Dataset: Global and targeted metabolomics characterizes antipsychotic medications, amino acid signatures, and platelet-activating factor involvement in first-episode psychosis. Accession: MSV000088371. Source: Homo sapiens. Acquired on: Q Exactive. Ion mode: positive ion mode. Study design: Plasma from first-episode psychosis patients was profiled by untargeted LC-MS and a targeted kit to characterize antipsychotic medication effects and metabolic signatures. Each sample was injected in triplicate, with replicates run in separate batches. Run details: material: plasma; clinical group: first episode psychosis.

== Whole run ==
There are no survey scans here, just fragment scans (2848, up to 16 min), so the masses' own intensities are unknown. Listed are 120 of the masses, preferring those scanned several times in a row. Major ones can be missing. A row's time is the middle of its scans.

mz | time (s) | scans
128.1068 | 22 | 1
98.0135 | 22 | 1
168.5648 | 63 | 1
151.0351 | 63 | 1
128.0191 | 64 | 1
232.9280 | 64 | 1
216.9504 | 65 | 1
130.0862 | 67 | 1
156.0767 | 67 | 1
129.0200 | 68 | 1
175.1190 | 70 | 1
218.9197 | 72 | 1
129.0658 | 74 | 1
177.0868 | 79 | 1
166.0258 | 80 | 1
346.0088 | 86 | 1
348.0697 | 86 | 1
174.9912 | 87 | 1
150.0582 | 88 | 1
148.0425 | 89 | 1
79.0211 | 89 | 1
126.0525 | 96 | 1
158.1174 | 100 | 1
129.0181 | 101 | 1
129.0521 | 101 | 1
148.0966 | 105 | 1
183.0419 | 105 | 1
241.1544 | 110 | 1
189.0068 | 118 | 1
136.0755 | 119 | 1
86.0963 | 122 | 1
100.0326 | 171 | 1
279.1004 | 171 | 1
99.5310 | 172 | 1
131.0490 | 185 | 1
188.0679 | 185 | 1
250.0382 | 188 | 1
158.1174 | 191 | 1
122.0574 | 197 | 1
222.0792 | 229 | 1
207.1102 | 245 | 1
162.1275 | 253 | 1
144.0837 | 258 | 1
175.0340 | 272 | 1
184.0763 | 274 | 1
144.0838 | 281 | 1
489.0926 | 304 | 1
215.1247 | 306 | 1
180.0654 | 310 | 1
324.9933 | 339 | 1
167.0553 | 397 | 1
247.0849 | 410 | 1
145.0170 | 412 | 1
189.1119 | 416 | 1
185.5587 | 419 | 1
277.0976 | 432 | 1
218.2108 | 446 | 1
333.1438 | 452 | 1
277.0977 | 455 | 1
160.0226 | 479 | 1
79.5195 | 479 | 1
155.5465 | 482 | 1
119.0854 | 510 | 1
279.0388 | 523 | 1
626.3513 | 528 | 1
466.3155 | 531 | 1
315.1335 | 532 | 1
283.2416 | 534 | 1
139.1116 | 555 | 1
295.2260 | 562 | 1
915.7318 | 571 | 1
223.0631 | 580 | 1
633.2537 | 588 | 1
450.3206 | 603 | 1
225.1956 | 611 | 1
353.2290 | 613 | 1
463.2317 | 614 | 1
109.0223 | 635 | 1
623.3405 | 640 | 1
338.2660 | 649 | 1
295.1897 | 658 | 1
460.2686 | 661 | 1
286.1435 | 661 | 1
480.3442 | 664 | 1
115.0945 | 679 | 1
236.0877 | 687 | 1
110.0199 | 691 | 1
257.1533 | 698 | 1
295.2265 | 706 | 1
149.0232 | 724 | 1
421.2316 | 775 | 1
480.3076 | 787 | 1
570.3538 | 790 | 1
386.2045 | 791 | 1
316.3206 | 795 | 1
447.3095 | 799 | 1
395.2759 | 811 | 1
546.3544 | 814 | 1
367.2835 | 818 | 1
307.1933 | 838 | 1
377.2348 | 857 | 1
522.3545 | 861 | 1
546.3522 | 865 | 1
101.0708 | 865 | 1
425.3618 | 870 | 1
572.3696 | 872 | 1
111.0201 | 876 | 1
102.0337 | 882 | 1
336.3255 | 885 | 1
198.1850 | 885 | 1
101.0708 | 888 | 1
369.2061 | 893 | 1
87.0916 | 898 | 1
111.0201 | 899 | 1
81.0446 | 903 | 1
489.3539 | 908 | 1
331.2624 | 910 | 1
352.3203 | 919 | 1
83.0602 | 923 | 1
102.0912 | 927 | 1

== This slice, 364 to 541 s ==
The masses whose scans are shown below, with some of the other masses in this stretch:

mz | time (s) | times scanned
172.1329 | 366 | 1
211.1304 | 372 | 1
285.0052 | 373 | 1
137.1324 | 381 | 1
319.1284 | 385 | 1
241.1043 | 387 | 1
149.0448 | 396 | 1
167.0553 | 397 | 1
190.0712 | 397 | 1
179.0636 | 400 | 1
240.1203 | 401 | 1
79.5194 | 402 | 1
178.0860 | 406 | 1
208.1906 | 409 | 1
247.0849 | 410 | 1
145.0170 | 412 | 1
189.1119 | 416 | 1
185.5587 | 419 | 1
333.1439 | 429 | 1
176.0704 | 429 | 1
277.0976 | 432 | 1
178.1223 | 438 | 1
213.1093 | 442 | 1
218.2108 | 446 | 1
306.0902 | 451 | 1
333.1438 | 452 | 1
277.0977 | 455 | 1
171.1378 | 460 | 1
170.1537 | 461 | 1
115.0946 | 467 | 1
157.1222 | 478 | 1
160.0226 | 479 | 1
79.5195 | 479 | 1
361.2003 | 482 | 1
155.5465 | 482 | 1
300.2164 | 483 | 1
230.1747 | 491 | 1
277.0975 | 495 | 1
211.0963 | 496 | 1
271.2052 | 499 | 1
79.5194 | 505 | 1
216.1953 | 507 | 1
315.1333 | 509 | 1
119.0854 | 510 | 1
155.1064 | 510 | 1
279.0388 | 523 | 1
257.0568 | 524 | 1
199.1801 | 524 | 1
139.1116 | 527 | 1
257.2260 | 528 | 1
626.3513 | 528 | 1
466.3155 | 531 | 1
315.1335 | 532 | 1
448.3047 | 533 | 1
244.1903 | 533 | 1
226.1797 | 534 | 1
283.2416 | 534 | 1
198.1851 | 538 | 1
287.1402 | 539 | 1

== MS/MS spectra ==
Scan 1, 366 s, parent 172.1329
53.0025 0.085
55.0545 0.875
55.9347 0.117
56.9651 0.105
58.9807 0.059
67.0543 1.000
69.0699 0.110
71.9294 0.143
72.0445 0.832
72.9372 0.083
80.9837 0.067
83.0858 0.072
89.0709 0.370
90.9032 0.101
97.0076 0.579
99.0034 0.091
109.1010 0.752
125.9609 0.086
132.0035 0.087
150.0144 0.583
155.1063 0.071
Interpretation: Composition C9H18NO2+; not identified further. Estimated probability 0.99.
Peak formulas, by exact mass:
  53.0025 = C3HO+
  55.0545 = C4H7+
  67.0543 = C5H7+
  69.0699 = C5H9+
  72.0445 = C3H6NO+
  83.0858 = C6H11+
  109.1010 = C8H13+
  155.1063 = C9H15O2+

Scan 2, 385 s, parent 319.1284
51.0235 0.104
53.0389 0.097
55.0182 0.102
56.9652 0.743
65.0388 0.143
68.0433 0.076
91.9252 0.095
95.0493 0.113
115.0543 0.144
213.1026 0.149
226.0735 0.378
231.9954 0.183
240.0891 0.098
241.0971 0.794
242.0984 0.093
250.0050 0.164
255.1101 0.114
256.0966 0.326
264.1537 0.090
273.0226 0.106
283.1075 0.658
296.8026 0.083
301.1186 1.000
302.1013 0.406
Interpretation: C16H19N2O5+; most likely C16H18N2O5 as [M+H]+. No structure assigned. Estimated probability 0.95.
Possible structures for C16H18N2O5 [M+H]+ (probability):
  C=CC1=C(C)C(=O)NC1(O)C=C1NC(=O)C(CCC(=O)O)=C1C: 0.07
  C=CC1=C(C)C(O)(C=C2NC(=O)C(CCC(=O)O)=C2C)NC1=O: 0.04
  other: 0.89
Peak formulas, by exact mass:
  51.0235 = C4H3+
  53.0389 = C4H5+
  55.0182 = C3H3O+
  65.0388 = C5H5+
  95.0493 = C6H7O+
  115.0543 = C9H7+
  213.1026 = C13H13N2O+
  226.0735 = C13H10N2O2+•
  241.0971 = C14H13N2O2+
  255.1101 = C12H17NO5+•
  256.0966 = C15H14NO3+
  283.1075 = C16H15N2O3+
  301.1186 = C16H17N2O4+
  302.1013 = C16H16NO5+

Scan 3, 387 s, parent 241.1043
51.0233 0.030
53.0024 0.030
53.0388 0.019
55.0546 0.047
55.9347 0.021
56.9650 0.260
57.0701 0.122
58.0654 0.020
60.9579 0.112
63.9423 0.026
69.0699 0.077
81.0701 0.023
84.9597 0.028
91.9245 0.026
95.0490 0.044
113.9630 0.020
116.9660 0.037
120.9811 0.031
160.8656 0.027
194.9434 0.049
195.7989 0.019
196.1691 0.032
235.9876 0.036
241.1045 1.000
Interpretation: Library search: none. No confident formula. Small ions: 81.0701 C6H9+, 69.0699 C5H9+, 58.0654 C3H8N+, 57.0701 C4H9+, 55.0546 C4H7+, 53.0388 C4H5+, 51.0233 C4H3+.

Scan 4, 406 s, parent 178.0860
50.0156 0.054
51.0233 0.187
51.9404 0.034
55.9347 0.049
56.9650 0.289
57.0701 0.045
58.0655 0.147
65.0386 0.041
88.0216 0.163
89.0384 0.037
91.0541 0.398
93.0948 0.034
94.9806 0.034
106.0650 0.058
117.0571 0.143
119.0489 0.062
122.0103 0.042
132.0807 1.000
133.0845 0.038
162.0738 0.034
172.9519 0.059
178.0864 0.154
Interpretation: C10H12NO2+; most likely C10H11NO2 as [M+H]+. No structure assigned. Estimated probability 0.95.
Peak formulas, by exact mass:
  51.0233 = C4H3+
  57.0701 = C4H9+
  58.0655 = C3H8N+
  65.0386 = C5H5+
  91.0541 = C7H7+
  106.0650 = C7H8N+
  117.0571 = C8H7N+•
  119.0489 = C8H7O+
  132.0807 = C9H10N+
  178.0864 = precursor

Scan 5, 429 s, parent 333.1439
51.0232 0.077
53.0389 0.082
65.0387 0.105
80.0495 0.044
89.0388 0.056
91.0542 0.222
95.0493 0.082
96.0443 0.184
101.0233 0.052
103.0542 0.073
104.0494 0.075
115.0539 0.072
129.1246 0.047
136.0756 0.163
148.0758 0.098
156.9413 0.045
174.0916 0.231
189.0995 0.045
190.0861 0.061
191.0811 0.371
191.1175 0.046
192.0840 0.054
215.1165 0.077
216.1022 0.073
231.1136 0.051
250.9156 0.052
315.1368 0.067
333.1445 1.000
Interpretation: Composition C17H21N2O5+; not identified further. Estimated probability 0.94.
Possible structures for C17H20N2O5 [M+H]+ (probability):
  Cc1ccc2c(c1)N1C(=O)OCC1CCN(C(=O)CCC(=O)O)C2: 0.14
  other: 0.86
Peak formulas, by exact mass:
  51.0232 = C4H3+
  53.0389 = C4H5+
  65.0387 = C5H5+
  80.0495 = C5H6N+
  89.0388 = C7H5+
  91.0542 = C7H7+
  95.0493 = C6H7O+
  96.0443 = C5H6NO+
  101.0233 = C4H5O3+
  103.0542 = C8H7+
  104.0494 = C7H6N+
  115.0539 = C9H7+
  136.0756 = C8H10NO+
  148.0758 = C9H10NO+
  174.0916 = C11H12NO+
  190.0861 = C11H12NO2+
  191.0811 = C10H11N2O2+
  191.1175 = C11H15N2O+
  216.1022 = C13H14NO2+
  231.1136 = C13H15N2O2+
  333.1445 = precursor

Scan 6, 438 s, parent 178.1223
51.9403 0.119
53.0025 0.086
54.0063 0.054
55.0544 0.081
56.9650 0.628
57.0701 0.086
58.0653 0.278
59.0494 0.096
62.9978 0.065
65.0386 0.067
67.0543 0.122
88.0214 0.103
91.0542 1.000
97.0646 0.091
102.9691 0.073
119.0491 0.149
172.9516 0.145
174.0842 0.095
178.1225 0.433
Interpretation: Composition C11H16NO+; not identified further. Estimated probability 0.93.
Peak formulas, by exact mass:
  53.0025 = C3HO+
  55.0544 = C4H7+
  57.0701 = C4H9+
  58.0653 = C3H8N+
  59.0494 = C3H7O+
  65.0386 = C5H5+
  67.0543 = C5H7+
  91.0542 = C7H7+
  97.0646 = C6H9O+
  119.0491 = C8H7O+
  178.1225 = precursor

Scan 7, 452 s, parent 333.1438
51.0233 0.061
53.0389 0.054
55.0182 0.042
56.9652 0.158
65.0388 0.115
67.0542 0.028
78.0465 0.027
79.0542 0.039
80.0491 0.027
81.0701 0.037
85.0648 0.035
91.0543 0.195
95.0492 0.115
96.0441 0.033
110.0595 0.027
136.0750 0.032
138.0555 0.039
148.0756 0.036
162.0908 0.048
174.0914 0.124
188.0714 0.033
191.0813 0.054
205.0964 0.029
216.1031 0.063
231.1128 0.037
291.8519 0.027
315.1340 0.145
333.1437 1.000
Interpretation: Composition C17H21N2O5+; not identified further. Estimated probability 0.90.
Peak formulas, by exact mass:
  51.0233 = C4H3+
  53.0389 = C4H5+
  55.0182 = C3H3O+
  65.0388 = C5H5+
  67.0542 = C5H7+
  78.0465 = C6H6+•
  79.0542 = C6H7+
  80.0491 = C5H6N+
  81.0701 = C6H9+
  85.0648 = C5H9O+
  91.0543 = C7H7+
  95.0492 = C6H7O+
  96.0441 = C5H6NO+
  110.0595 = C6H8NO+
  136.0750 = C8H10NO+
  138.0555 = C7H8NO2+
  148.0756 = C9H10NO+
  162.0908 = C10H12NO+
  174.0914 = C11H12NO+
  188.0714 = C11H10NO2+
  191.0813 = C10H11N2O2+
  205.0964 = C11H13N2O2+
  231.1128 = C13H15N2O2+
  315.1340 = C17H19N2O4+
  333.1437 = precursor

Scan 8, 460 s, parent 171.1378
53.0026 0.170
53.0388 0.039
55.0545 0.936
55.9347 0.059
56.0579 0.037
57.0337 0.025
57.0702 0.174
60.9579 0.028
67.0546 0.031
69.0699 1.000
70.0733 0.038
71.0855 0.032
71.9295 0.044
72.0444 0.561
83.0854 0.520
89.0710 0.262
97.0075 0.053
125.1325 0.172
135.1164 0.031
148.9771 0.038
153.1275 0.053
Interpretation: C10H19O2+; most likely C10H18O2 as [M+H]+. No structure assigned. Estimated probability 0.91.
Possible structures for C10H18O2 [M+H]+ (probability):
  non-8-enyl formate, C=CCCCCCCCOC=O: 0.06
  2,6-dimethylhept-5-enyl formate, CC(C)=CCCC(C)COC=O: 0.06
  other: 0.88
Peak formulas, by exact mass:
  53.0026 = C3HO+
  55.0545 = C4H7+
  57.0702 = C4H9+
  69.0699 = C5H9+
  83.0854 = C6H11+
  125.1325 = C9H17+
  153.1275 = C10H17O+

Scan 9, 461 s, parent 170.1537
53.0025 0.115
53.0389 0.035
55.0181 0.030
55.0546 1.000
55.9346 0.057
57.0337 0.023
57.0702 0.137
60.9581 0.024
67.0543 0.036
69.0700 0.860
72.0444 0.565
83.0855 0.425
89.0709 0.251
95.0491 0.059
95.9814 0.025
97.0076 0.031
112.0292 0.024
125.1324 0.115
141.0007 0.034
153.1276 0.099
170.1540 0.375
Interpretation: Composition C10H20NO+; not identified further. Estimated probability 1.00.
Peak formulas, by exact mass:
  53.0025 = C3HO+
  55.0546 = C4H7+
  57.0702 = C4H9+
  69.0700 = C5H9+
  72.0444 = C3H6NO+
  83.0855 = C6H11+
  125.1324 = C9H17+
  153.1276 = C10H17O+
  170.1540 = precursor

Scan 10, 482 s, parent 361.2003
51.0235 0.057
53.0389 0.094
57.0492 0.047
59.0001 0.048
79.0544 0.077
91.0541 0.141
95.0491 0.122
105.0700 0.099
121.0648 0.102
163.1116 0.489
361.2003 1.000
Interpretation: Composition C21H29O5+; not identified further. Estimated probability 0.99.
Peak formulas, by exact mass:
  51.0235 = C4H3+
  53.0389 = C4H5+
  79.0544 = C6H7+
  91.0541 = C7H7+
  95.0491 = C6H7O+
  105.0700 = C8H9+
  121.0648 = C8H9O+
  163.1116 = C11H15O+
  361.2003 = precursor

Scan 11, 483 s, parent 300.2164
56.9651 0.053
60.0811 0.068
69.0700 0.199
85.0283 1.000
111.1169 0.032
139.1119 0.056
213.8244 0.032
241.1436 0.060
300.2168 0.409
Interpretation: Level 3: CAR 9:1 | C16H29NO4 | [M+H]+. The chain is known only by its carbons and double bonds.
Peak formulas, by exact mass:
  60.0811 = C3H10N+
  69.0700 = C5H9+
  85.0283 = C4H5O2+
  139.1119 = C9H15O+
  241.1436 = C13H21O4+
  300.2168 = precursor

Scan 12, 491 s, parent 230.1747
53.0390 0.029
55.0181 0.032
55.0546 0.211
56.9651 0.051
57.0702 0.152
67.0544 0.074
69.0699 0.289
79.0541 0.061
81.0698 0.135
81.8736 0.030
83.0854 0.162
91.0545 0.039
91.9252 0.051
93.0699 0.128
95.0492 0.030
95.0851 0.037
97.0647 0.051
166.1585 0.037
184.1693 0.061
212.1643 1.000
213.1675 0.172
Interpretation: C12H24NO3+; most likely C12H23NO3 as [M+H]+. No structure assigned. Estimated probability 0.95.
Peak formulas, by exact mass:
  55.0546 = C4H7+
  57.0702 = C4H9+
  67.0544 = C5H7+
  69.0699 = C5H9+
  79.0541 = C6H7+
  81.0698 = C6H9+
  83.0854 = C6H11+
  93.0699 = C7H9+
  97.0647 = C6H9O+
  184.1693 = C11H22NO+
  212.1643 = C12H22NO2+

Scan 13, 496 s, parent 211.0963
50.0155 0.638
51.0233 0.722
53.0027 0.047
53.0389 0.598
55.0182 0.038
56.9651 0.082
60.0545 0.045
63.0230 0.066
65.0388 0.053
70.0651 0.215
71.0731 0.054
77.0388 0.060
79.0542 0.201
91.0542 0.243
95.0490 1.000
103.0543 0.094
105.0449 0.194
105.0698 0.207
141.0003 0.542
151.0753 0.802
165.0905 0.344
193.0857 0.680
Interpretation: C11H15O4+ fits the precursor's mass; [M+H]+ of C11H14O4. Structure not assigned.
Peak formulas, by exact mass:
  50.0155 = C4H2+•
  51.0233 = C4H3+
  53.0027 = C3HO+
  53.0389 = C4H5+
  63.0230 = C5H3+
  65.0388 = C5H5+
  77.0388 = C6H5+
  79.0542 = C6H7+
  91.0542 = C7H7+
  95.0490 = C6H7O+
  103.0543 = C8H7+
  105.0698 = C8H9+
  151.0753 = C9H11O2+
  165.0905 = C10H13O2+
  193.0857 = C11H13O3+

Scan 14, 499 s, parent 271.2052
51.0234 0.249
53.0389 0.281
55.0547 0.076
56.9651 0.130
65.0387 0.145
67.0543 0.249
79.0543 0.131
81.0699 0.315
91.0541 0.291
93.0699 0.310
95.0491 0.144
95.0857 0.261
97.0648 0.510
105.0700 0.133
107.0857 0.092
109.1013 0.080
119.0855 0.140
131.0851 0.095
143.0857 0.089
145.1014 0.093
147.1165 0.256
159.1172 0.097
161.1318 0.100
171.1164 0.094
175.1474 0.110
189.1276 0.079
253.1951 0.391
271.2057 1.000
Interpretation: Composition C19H27O+; not identified further. Estimated probability 1.00.
Peak formulas, by exact mass:
  51.0234 = C4H3+
  53.0389 = C4H5+
  55.0547 = C4H7+
  65.0387 = C5H5+
  67.0543 = C5H7+
  79.0543 = C6H7+
  81.0699 = C6H9+
  91.0541 = C7H7+
  93.0699 = C7H9+
  95.0491 = C6H7O+
  95.0857 = C7H11+
  97.0648 = C6H9O+
  105.0700 = C8H9+
  107.0857 = C8H11+
  109.1013 = C8H13+
  119.0855 = C9H11+
  131.0851 = C10H11+
  143.0857 = C11H11+
  145.1014 = C11H13+
  147.1165 = C11H15+
  159.1172 = C12H15+
  161.1318 = C12H17+
  171.1164 = C13H15+
  175.1474 = C13H19+
  189.1276 = C13H17O+
  253.1951 = C19H25+
  271.2057 = precursor

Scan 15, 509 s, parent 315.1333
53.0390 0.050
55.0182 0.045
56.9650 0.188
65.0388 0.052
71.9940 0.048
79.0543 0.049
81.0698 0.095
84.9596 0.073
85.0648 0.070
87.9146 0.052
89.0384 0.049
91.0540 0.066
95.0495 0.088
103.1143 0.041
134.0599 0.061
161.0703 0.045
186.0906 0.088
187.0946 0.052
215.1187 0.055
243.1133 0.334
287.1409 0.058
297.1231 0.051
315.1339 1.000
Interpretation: Composition C17H19N2O4+; not identified further. Estimated probability 0.98.
Peak formulas, by exact mass:
  53.0390 = C4H5+
  55.0182 = C3H3O+
  65.0388 = C5H5+
  79.0543 = C6H7+
  81.0698 = C6H9+
  85.0648 = C5H9O+
  89.0384 = C7H5+
  91.0540 = C7H7+
  95.0495 = C6H7O+
  134.0599 = C8H8NO+
  161.0703 = C9H9N2O+
  186.0906 = C12H12NO+
  215.1187 = C13H15N2O+
  243.1133 = C14H15N2O2+
  297.1231 = C17H17N2O3+
  315.1339 = precursor

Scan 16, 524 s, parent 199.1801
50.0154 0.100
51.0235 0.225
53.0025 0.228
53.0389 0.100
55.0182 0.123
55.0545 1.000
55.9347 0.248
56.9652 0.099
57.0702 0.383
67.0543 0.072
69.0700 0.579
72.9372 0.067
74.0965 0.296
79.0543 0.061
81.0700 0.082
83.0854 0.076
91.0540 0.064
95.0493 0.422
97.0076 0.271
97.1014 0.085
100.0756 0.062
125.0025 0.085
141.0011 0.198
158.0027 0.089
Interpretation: C11H23N2O+; most likely C11H22N2O as [M+H]+. No structure assigned. Estimated probability 0.84.
Peak formulas, by exact mass:
  50.0154 = C4H2+•
  51.0235 = C4H3+
  53.0025 = C3HO+
  53.0389 = C4H5+
  55.0182 = C3H3O+
  55.0545 = C4H7+
  57.0702 = C4H9+
  67.0543 = C5H7+
  69.0700 = C5H9+
  74.0965 = C4H12N+
  79.0543 = C6H7+
  81.0700 = C6H9+
  83.0854 = C6H11+
  91.0540 = C7H7+
  95.0493 = C6H7O+
  97.1014 = C7H13+
  100.0756 = C5H10NO+

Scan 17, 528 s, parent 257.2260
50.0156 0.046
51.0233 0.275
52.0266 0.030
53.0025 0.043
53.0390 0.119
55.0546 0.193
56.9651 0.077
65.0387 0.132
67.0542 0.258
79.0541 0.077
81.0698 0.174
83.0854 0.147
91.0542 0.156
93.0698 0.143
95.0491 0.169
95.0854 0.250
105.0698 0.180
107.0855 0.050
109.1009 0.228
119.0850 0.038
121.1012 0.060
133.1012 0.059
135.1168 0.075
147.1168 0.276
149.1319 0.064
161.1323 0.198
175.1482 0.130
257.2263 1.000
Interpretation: Composition C19H29+; not identified further. Estimated probability 1.00.
Possible structures (probability):
  Androstane-3,17-diol, CC12CCC3C(CCC4CC(O)CCC43C)C1CCC2O as [M+H-2H2O]+: 0.20
  CC12C=CCC1C1CC=C3CCCCC3(C)C1CC2 as [M+H]+: 0.12
  Androstenol, CC12C=CCC1C1CCC3CC(O)CCC3(C)C1CC2 as [M+H-H2O]+: 0.09
  CC12CCCC=C1CCC1C2CCC2(C)C(O)CCC12 as [M+H-H2O]+: 0.06
  CC12CCCC1C1C(O)C=C3CCCCC3(C)C1CC2 as [M+H-H2O]+: 0.05
  other: 0.48
Peak formulas, by exact mass:
  50.0156 = C4H2+•
  51.0233 = C4H3+
  53.0390 = C4H5+
  55.0546 = C4H7+
  65.0387 = C5H5+
  67.0542 = C5H7+
  79.0541 = C6H7+
  81.0698 = C6H9+
  83.0854 = C6H11+
  91.0542 = C7H7+
  93.0698 = C7H9+
  95.0854 = C7H11+
  105.0698 = C8H9+
  107.0855 = C8H11+
  109.1009 = C8H13+
  119.0850 = C9H11+
  121.1012 = C9H13+
  133.1012 = C10H13+
  135.1168 = C10H15+
  147.1168 = C11H15+
  149.1319 = C11H17+
  161.1323 = C12H17+
  175.1482 = C13H19+
  257.2263 = precursor

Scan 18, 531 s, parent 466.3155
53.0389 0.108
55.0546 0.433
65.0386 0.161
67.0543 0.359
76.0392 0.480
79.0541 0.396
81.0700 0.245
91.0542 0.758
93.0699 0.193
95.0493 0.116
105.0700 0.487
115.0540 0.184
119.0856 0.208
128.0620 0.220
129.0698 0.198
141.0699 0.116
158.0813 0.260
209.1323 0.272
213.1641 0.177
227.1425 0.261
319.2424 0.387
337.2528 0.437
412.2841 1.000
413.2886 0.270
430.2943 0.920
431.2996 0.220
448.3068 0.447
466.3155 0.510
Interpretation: Tentative: glycocholic acid (C26H43NO6, [M+H]+), CC(CCC(=O)NCC(=O)O)C1CCC2C3C(O)CC4CC(O)CCC4(C)C3CC(O)C12C, or a close isomer.
Peak formulas, by exact mass:
  55.0546 = C4H7+
  67.0543 = C5H7+
  76.0392 = C2H6NO2+
  79.0541 = C6H7+
  81.0700 = C6H9+
  91.0542 = C7H7+
  93.0699 = C7H9+
  105.0700 = C8H9+
  119.0856 = C9H11+
  158.0813 = C7H12NO3+
  209.1323 = C16H17+
  213.1641 = C16H21+
  227.1425 = C16H19O+
  319.2424 = C24H31+
  337.2528 = C24H33O+
  412.2841 = C26H38NO3+
  430.2943 = C26H40NO4+
  448.3068 = C26H42NO5+
  466.3155 = precursor

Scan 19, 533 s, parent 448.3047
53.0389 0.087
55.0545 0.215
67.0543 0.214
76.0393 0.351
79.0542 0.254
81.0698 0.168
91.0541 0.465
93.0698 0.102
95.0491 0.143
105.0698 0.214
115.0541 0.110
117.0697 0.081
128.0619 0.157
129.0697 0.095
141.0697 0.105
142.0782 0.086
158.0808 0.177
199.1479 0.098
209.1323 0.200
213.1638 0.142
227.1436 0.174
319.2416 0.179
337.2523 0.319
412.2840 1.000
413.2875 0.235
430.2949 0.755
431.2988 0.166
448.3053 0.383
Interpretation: Comes out with scan 18, and the two masses fit one molecule, C26H43NO6, as [M+H]+ there and [M+H-H2O]+ here. So this ion is probably C26H42NO5+.
Peak formulas, by exact mass:
  53.0389 = C4H5+
  55.0545 = C4H7+
  67.0543 = C5H7+
  76.0393 = C2H6NO2+
  79.0542 = C6H7+
  81.0698 = C6H9+
  91.0541 = C7H7+
  93.0698 = C7H9+
  95.0491 = C6H7O+
  105.0698 = C8H9+
  115.0541 = C9H7+
  117.0697 = C9H9+
  128.0619 = C10H8+•
  129.0697 = C10H9+
  141.0697 = C11H9+
  158.0808 = C7H12NO3+
  199.1479 = C15H19+
  209.1323 = C16H17+
  213.1638 = C16H21+
  227.1436 = C16H19O+
  319.2416 = C24H31+
  337.2523 = C24H33O+
  412.2840 = C26H38NO3+
  430.2949 = C26H40NO4+
  448.3053 = precursor

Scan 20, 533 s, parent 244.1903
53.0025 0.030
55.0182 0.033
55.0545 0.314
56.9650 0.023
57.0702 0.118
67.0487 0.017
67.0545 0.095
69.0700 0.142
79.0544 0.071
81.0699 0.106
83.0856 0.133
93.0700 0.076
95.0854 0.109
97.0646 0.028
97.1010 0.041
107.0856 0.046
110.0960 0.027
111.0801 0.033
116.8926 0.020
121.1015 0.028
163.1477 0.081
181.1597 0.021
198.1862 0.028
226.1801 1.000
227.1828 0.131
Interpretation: C13H26NO3+; most likely C13H25NO3 as [M+H]+. No structure assigned. Estimated probability 0.99.
Peak formulas, by exact mass:
  55.0545 = C4H7+
  57.0702 = C4H9+
  67.0545 = C5H7+
  69.0700 = C5H9+
  79.0544 = C6H7+
  81.0699 = C6H9+
  83.0856 = C6H11+
  93.0700 = C7H9+
  95.0854 = C7H11+
  97.1010 = C7H13+
  107.0856 = C8H11+
  163.1477 = C12H19+
  226.1801 = C13H24NO2+

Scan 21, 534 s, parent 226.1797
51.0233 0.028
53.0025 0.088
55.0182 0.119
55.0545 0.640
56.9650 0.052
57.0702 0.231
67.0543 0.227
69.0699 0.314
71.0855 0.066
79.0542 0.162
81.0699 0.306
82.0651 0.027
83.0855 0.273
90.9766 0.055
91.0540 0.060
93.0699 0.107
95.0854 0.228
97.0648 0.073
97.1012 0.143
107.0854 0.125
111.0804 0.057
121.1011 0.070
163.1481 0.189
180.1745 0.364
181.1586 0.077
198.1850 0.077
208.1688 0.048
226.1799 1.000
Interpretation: Elutes with scan 20, and together they fit one molecule, C13H25NO3, as [M+H]+ there and [M+H-H2O]+ here. That would make the ion C13H24NO2+.
Peak formulas, by exact mass:
  53.0025 = C3HO+
  55.0182 = C3H3O+
  55.0545 = C4H7+
  57.0702 = C4H9+
  67.0543 = C5H7+
  69.0699 = C5H9+
  71.0855 = C5H11+
  79.0542 = C6H7+
  81.0699 = C6H9+
  82.0651 = C5H8N+
  83.0855 = C6H11+
  93.0699 = C7H9+
  95.0854 = C7H11+
  97.0648 = C6H9O+
  97.1012 = C7H13+
  107.0854 = C8H11+
  111.0804 = C7H11O+
  121.1011 = C9H13+
  163.1481 = C12H19+
  180.1745 = C12H22N+
  181.1586 = C12H21O+
  226.1799 = precursor

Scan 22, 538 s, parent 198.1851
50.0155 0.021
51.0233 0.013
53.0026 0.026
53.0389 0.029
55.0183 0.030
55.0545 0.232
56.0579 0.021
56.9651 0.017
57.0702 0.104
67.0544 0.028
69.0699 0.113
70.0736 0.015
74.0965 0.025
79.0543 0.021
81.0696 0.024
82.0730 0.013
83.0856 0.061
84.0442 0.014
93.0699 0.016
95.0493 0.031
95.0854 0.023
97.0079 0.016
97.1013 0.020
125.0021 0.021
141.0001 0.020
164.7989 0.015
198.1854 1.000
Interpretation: C12H24NO+; most likely C12H23NO as [M+H]+. No structure assigned. Estimated probability 0.98.
Possible structures for C12H23NO [M+H]+ (probability):
  Azacyclotridecan-2-one, O=C1CCCCCCCCCCCN1: 0.30
  other: 0.70
Peak formulas, by exact mass:
  51.0233 = C4H3+
  53.0026 = C3HO+
  53.0389 = C4H5+
  55.0183 = C3H3O+
  55.0545 = C4H7+
  57.0702 = C4H9+
  67.0544 = C5H7+
  69.0699 = C5H9+
  74.0965 = C4H12N+
  79.0543 = C6H7+
  81.0696 = C6H9+
  83.0856 = C6H11+
  84.0442 = C4H6NO+
  93.0699 = C7H9+
  95.0493 = C6H7O+
  95.0854 = C7H11+
  97.1013 = C7H13+
  198.1854 = precursor

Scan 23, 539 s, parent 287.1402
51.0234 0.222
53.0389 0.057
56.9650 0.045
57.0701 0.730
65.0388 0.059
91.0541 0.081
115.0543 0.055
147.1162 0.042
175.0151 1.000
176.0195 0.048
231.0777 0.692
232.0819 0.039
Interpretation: C14H24O4P+; most likely C14H23O4P as [M+H]+. No structure assigned. Estimated probability 0.99.
Possible structures for C14H23O4P [M+H]+ (probability):
  (2,4-ditert-butylphenyl) dihydrogen phosphate, CC(C)(C)c1ccc(OP(=O)(O)O)c(C(C)(C)C)c1: 0.33
  (3,5-ditert-butylphenyl) dihydrogen phosphate, CC(C)(C)c1cc(OP(=O)(O)O)cc(C(C)(C)C)c1: 0.05
  other: 0.62
Peak formulas, by exact mass:
  51.0234 = C4H3+
  53.0389 = C4H5+
  57.0701 = C4H9+
  65.0388 = C5H5+
  91.0541 = C7H7+
  115.0543 = C9H7+
  147.1162 = C11H15+
  175.0151 = C6H8O4P+
  231.0777 = C10H16O4P+

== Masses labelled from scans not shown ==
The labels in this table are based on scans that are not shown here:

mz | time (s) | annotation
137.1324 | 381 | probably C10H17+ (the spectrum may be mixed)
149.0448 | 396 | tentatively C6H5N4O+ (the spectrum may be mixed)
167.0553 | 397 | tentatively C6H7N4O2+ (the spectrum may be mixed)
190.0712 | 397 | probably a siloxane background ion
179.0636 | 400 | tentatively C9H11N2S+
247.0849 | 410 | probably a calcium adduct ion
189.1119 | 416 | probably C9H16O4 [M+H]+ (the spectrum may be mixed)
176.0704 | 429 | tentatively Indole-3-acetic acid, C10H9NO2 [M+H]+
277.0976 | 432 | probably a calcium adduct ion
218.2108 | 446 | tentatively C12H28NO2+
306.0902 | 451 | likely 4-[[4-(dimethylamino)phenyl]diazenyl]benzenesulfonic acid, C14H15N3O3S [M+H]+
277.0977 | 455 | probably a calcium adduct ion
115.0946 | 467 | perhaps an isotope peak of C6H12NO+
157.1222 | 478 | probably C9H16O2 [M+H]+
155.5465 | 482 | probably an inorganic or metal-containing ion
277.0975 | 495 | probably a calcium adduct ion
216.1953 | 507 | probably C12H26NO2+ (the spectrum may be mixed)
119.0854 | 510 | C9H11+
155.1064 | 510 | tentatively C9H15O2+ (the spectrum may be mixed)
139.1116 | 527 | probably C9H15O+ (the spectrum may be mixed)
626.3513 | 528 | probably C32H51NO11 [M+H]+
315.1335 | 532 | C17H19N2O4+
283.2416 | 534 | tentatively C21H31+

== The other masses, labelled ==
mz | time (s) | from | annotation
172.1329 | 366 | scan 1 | C9H18NO2+
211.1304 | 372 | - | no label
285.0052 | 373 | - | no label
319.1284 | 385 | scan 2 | probably C16H18N2O5 [M+H]+
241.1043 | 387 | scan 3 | no label
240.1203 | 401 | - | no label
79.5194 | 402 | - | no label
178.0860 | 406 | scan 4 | probably C10H11NO2 [M+H]+
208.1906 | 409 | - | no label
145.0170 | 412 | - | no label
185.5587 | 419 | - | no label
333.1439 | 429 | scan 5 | C17H21N2O5+
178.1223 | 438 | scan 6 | C11H16NO+
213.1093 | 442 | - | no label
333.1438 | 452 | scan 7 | C17H21N2O5+
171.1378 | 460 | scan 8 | probably C10H18O2 [M+H]+
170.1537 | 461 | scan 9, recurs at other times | C10H20NO+ (perhaps background, or a peak's tail)
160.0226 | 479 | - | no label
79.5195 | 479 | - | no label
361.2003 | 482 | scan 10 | C21H29O5+
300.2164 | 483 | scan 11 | CAR 9:1, C16H29NO4 [M+H]+
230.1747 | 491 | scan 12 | probably C12H23NO3 [M+H]+
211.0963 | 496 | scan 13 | probably C11H14O4 [M+H]+
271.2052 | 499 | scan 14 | C19H27O+
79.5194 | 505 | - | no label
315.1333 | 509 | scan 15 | C17H19N2O4+
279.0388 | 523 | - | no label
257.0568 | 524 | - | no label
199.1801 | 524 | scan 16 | probably C11H22N2O [M+H]+
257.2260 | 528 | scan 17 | C19H29+
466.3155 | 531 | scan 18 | tentatively glycocholic acid or an isomer, C26H43NO6 [M+H]+
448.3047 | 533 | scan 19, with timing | probably [M+H-H2O]+ of the molecule that gives 466.3155 (tentatively glycocholic acid or an isomer)
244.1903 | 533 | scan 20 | probably C13H25NO3 [M+H]+
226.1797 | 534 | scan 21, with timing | probably [M+H-H2O]+ of the molecule that gives 244.1903 (C13H25NO3)
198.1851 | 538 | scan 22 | probably C12H23NO [M+H]+
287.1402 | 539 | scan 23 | probably C14H23O4P [M+H]+

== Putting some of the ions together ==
- At 531 s, 2 masses probably come from one molecule, tentatively glycocholic acid or an isomer (C26H43NO6): 466.3155 [M+H]+ and 448.3047 [M+H-H2O]+.
- At 533 s, 2 masses probably come from one molecule, C13H25NO3: 244.1903 [M+H]+ and 226.1797 [M+H-H2O]+.